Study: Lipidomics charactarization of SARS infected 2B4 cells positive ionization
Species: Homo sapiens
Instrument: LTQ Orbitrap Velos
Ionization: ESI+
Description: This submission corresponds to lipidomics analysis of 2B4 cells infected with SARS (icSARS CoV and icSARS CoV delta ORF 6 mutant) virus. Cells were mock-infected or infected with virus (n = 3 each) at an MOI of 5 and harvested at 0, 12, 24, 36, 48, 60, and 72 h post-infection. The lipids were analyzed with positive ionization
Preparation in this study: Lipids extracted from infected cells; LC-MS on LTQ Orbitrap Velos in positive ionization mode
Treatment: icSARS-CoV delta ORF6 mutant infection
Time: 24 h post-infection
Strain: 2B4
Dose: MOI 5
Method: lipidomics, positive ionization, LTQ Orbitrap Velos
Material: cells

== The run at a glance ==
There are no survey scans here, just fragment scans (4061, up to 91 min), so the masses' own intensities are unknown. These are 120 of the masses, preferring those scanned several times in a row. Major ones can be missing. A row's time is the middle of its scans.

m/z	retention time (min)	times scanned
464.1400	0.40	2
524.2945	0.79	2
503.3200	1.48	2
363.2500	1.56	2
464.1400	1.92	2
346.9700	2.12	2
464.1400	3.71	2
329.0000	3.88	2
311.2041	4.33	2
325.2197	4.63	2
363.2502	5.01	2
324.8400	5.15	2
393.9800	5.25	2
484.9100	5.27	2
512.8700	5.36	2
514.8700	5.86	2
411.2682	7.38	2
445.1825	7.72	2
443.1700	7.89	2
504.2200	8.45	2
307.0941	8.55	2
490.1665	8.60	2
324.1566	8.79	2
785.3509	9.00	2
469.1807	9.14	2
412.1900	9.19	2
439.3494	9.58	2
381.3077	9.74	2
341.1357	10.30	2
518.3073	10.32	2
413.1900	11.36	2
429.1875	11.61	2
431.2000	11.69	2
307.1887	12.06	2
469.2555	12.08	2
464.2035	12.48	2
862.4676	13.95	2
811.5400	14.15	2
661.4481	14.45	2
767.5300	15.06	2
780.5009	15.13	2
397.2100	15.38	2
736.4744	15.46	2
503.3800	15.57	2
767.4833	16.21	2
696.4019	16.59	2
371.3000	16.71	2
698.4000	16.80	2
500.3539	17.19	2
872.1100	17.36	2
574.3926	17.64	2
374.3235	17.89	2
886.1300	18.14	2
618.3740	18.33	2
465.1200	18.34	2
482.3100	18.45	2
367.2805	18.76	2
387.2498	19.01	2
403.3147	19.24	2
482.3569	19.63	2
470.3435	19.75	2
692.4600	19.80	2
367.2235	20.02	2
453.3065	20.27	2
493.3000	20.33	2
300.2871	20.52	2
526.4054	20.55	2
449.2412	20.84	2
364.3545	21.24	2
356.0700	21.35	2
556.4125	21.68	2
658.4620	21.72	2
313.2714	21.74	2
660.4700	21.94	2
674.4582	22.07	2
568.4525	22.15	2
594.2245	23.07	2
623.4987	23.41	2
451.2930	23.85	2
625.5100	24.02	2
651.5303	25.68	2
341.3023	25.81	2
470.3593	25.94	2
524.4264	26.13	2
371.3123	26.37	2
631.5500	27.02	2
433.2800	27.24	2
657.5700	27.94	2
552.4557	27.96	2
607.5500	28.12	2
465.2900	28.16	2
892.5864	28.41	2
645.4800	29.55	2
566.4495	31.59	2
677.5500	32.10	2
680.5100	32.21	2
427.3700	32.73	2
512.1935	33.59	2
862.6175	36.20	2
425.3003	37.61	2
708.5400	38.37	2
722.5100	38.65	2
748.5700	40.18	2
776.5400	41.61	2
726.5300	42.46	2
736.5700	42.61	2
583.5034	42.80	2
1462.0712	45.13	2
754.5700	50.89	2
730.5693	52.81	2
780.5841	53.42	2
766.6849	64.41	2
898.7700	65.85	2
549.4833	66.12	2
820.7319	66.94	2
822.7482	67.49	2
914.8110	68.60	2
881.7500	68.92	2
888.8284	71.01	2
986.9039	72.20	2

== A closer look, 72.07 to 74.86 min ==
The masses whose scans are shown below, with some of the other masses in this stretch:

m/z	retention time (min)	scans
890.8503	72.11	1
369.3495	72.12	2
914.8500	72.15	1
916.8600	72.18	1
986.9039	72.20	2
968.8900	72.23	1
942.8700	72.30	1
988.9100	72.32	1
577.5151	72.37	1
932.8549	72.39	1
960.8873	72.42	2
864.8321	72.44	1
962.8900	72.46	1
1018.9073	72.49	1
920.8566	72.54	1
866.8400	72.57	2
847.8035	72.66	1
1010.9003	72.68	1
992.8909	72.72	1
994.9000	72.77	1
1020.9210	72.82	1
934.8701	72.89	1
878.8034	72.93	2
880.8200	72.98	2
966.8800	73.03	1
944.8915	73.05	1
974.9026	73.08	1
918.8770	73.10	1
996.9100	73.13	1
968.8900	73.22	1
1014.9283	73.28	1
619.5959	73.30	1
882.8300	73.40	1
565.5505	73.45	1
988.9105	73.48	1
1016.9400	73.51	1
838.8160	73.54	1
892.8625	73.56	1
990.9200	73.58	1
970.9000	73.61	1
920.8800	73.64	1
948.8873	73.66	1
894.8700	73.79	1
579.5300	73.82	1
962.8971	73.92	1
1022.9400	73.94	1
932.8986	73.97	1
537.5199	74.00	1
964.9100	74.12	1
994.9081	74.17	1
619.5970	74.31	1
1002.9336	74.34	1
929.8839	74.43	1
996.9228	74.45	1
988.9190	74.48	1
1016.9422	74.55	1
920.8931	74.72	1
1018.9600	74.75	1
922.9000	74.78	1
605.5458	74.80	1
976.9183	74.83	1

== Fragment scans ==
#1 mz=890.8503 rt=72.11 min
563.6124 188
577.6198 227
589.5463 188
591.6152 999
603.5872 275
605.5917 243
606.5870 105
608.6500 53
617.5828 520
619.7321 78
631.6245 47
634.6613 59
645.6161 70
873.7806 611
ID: Best ion formula, uncertain: C57H112NO5+. A better scan would help confirm this.

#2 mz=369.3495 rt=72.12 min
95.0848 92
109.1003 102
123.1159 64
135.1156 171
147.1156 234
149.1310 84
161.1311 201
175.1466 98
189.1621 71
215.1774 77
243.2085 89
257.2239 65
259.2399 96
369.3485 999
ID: The ion is C27H45+.
Peak formulas, by exact mass:
- 369.3485 C27H45+ precursor
- 259.2399 C19H31+
- 257.2239 C19H29+
- 243.2085 C18H27+
- 215.1774 C16H23+
- 189.1621 C14H21+
- 175.1466 C13H19+
- 161.1311 C12H17+
- 149.1310 C11H17+
- 147.1156 C11H15+
- 135.1156 C10H15+
- 123.1159 C9H15+
- 109.1003 C8H13+
- 95.0848 C7H11+

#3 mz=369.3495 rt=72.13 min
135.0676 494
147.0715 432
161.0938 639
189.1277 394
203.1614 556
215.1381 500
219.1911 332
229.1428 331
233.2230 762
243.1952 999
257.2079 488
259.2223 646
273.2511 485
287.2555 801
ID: The ion is C27H45+. A better scan would help confirm this. Much of the strong signal is not assigned to this ion.

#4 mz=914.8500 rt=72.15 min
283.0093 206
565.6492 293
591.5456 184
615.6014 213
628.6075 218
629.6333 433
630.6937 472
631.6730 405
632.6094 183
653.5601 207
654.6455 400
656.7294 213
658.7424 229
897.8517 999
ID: Best ion formula, uncertain: C59H112NO5+. This ion alone may not settle the call.

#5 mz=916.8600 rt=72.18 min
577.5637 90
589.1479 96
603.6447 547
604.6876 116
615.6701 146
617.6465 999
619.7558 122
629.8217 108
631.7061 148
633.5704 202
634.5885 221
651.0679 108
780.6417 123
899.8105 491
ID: Best ion formula, uncertain: C59H114NO5+. A better scan would help confirm this.

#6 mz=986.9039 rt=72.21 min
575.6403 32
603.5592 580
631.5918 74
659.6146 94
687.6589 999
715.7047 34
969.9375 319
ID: Best ion formula, uncertain: C63H120NO6+.
Peak formulas, by exact mass:
- 687.6589 C46H87O3+
- 659.6146 C40H83O6+

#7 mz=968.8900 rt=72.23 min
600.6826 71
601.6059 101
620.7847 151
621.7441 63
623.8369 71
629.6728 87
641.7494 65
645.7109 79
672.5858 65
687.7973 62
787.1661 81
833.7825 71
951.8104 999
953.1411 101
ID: Best ion formula, uncertain: C63H118NO5+. This ion alone may not settle the call.

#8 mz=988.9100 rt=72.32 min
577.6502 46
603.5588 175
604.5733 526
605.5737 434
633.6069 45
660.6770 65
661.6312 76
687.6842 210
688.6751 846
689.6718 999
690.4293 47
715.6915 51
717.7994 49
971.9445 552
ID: Best ion formula, uncertain: C63H120NO6+. What was isolated is the M+2 isotope of that ion.

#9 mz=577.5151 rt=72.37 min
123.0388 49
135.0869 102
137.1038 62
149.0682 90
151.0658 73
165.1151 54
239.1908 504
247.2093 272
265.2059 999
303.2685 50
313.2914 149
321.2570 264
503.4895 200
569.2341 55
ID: The ion is C37H69O4+. A better scan would help confirm this.

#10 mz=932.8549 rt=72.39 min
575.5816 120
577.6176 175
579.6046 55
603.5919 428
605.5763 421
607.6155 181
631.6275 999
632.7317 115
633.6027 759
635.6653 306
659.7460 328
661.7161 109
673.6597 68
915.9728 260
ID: Best ion formula, uncertain: C59H114NO6+.

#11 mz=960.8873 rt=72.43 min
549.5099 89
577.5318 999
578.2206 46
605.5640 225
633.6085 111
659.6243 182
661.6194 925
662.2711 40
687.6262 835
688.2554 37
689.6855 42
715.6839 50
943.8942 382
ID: The ion is C61H118NO6+.

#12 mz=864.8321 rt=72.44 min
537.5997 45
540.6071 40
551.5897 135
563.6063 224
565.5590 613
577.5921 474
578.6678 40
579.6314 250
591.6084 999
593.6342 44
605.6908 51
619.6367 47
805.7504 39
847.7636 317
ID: Best ion formula, uncertain: C55H110NO5+.

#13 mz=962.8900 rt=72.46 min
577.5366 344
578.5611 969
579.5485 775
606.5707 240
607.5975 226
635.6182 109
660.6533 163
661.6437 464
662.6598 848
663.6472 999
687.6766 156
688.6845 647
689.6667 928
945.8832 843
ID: Best ion formula, uncertain: C61H118NO6+. What was isolated is the M+2 isotope of that ion.

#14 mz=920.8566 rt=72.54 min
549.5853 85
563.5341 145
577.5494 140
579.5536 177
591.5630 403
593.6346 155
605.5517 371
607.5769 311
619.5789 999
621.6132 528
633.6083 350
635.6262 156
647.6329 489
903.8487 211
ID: The ion is C58H114NO6+.

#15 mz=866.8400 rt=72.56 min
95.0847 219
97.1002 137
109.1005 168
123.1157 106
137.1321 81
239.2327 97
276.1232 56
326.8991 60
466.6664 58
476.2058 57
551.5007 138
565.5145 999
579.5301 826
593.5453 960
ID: Small ions: 137.1321 C10H17+, 123.1157 C9H15+, 109.1005 C8H13+, 97.1002 C7H13+, 95.0847 C7H11+.

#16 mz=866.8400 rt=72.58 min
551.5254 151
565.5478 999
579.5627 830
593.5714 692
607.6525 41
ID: Best ion formula, uncertain: C55H110NO5+. What was isolated is the M+2 isotope of that ion.

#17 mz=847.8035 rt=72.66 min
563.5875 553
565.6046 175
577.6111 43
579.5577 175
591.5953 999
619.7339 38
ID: Best ion formula, uncertain: C55H107O5+. A better scan would help confirm this.

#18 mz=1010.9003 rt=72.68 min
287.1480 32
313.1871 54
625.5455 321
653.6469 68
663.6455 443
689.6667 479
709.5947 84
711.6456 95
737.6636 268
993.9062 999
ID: Best ion formula, uncertain: C65H120NO6+. A better scan would help confirm this.

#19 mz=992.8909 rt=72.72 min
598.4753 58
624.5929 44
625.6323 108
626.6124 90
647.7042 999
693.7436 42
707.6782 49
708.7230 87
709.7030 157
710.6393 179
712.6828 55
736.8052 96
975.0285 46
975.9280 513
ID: Best ion formula, uncertain: C65H118NO5+.
Peak formulas, by exact mass:
- 710.6393 C47H84NO3+
- 709.7030 C46H93O4+
- 693.7436 C47H97O2+
- 647.7042 C45H91O+

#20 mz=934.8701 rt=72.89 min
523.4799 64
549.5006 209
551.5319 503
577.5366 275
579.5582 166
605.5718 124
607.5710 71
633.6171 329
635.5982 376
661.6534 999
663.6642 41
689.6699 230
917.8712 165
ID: Best ion formula, uncertain: C59H116NO6+.

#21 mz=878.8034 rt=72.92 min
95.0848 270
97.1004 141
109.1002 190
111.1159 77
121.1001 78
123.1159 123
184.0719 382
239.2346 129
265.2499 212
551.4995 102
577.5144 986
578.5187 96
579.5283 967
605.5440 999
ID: Small ions: 123.1159 C9H15+, 121.1001 C9H13+, 111.1159 C8H15+, 109.1002 C8H13+, 97.1004 C7H13+, 95.0848 C7H11+.

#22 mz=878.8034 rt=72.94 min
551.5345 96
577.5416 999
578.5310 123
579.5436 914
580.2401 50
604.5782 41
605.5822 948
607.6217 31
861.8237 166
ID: Best ion formula, uncertain: C55H106NO6+. What was isolated is the M+2 isotope of that ion.

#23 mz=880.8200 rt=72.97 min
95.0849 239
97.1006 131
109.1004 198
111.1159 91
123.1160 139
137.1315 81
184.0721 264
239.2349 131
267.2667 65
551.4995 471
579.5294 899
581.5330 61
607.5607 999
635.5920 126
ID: Small ions: 137.1315 C10H17+, 123.1160 C9H15+, 111.1159 C8H15+, 109.1004 C8H13+, 97.1006 C7H13+, 95.0849 C7H11+.

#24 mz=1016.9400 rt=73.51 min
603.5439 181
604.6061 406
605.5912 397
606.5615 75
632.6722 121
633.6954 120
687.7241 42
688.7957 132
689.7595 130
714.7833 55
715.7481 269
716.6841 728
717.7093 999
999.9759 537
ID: Best ion formula, uncertain: C65H124NO6+. What was isolated is the M+2 isotope of that ion.

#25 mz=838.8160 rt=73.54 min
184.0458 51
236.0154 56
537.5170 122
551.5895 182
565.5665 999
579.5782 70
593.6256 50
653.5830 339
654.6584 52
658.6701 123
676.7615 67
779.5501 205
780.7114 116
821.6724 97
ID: Best ion formula, uncertain: C53H108NO5+. A better scan would help confirm this.

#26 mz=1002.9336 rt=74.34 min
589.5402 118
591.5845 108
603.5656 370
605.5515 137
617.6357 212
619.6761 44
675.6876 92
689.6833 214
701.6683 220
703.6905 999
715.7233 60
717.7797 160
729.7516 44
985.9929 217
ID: Best ion formula, uncertain: C64H124NO6+.
Peak formulas, by exact mass:
- 717.7797 C50H101O+
- 703.6905 C47H91O3+
- 603.5656 C40H75O3+
- 589.5402 C38H71NO3+•

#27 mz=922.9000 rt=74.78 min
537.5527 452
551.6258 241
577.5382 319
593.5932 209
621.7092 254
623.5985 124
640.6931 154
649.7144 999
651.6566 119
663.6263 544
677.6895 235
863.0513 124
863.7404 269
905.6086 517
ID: Best ion formula, uncertain: C59H118NO5+. What was isolated is the M+2 isotope of that ion.

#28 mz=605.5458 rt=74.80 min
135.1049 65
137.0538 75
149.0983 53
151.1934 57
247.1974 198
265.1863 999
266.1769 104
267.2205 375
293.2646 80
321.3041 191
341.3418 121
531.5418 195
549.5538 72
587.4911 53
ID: Best ion formula, uncertain: C39H73O4+. A better scan would help confirm this.

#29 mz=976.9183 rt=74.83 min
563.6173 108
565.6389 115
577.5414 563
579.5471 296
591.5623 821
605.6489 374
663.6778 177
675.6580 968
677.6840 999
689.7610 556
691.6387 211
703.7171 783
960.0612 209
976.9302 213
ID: Best ion formula, uncertain: C62H122NO6+.

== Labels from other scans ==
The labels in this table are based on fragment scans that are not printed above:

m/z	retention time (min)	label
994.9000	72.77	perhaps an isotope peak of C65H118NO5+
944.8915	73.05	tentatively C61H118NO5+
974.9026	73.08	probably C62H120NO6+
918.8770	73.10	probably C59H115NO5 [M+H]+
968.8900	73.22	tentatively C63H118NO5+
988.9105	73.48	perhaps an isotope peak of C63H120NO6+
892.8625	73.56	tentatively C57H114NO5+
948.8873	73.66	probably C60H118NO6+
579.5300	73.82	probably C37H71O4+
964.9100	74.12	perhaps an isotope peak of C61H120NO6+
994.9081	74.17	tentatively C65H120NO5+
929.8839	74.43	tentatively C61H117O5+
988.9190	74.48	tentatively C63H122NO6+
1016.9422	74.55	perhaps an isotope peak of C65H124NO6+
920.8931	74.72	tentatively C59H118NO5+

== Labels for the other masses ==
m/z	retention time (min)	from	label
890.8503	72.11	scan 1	tentatively C57H112NO5+
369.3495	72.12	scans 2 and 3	C27H45+
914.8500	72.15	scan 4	tentatively C59H112NO5+
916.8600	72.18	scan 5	tentatively C59H114NO5+
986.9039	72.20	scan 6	tentatively C63H120NO6+
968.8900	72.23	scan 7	tentatively C63H118NO5+
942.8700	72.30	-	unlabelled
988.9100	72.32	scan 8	perhaps an isotope peak of C63H120NO6+
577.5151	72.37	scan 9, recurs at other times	probably C37H69O4+ (perhaps background, or a peak's tail)
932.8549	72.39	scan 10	tentatively C59H114NO6+
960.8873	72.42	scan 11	probably C61H118NO6+
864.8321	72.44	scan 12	tentatively C55H110NO5+
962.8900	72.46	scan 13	perhaps an isotope peak of C61H118NO6+
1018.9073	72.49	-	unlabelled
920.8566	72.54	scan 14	probably C58H114NO6+
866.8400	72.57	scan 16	perhaps an isotope peak of C55H110NO5+
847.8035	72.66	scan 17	tentatively C55H107O5+
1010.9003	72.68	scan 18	tentatively C65H120NO6+
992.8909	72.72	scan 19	tentatively C65H118NO5+
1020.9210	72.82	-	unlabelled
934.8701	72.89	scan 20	tentatively C59H116NO6+
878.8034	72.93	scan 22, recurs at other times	perhaps an isotope peak of C55H106NO6+ (perhaps background, or a peak's tail)
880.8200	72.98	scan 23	unlabelled
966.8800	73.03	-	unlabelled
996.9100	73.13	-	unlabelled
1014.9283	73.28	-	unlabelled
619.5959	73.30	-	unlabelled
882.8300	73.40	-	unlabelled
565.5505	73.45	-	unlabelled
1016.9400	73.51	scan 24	perhaps an isotope peak of C65H124NO6+
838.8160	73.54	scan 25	tentatively C53H108NO5+
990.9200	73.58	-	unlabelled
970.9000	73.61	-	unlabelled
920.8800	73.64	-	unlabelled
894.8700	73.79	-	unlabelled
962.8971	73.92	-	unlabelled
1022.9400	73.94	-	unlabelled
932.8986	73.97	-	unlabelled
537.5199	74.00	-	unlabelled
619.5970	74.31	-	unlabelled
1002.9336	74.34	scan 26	tentatively C64H124NO6+
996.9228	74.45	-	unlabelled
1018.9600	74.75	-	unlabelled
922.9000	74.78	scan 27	perhaps an isotope peak of C59H118NO5+
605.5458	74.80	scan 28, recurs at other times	tentatively C39H73O4+ (perhaps background, or a peak's tail)
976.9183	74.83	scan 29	tentatively C62H122NO6+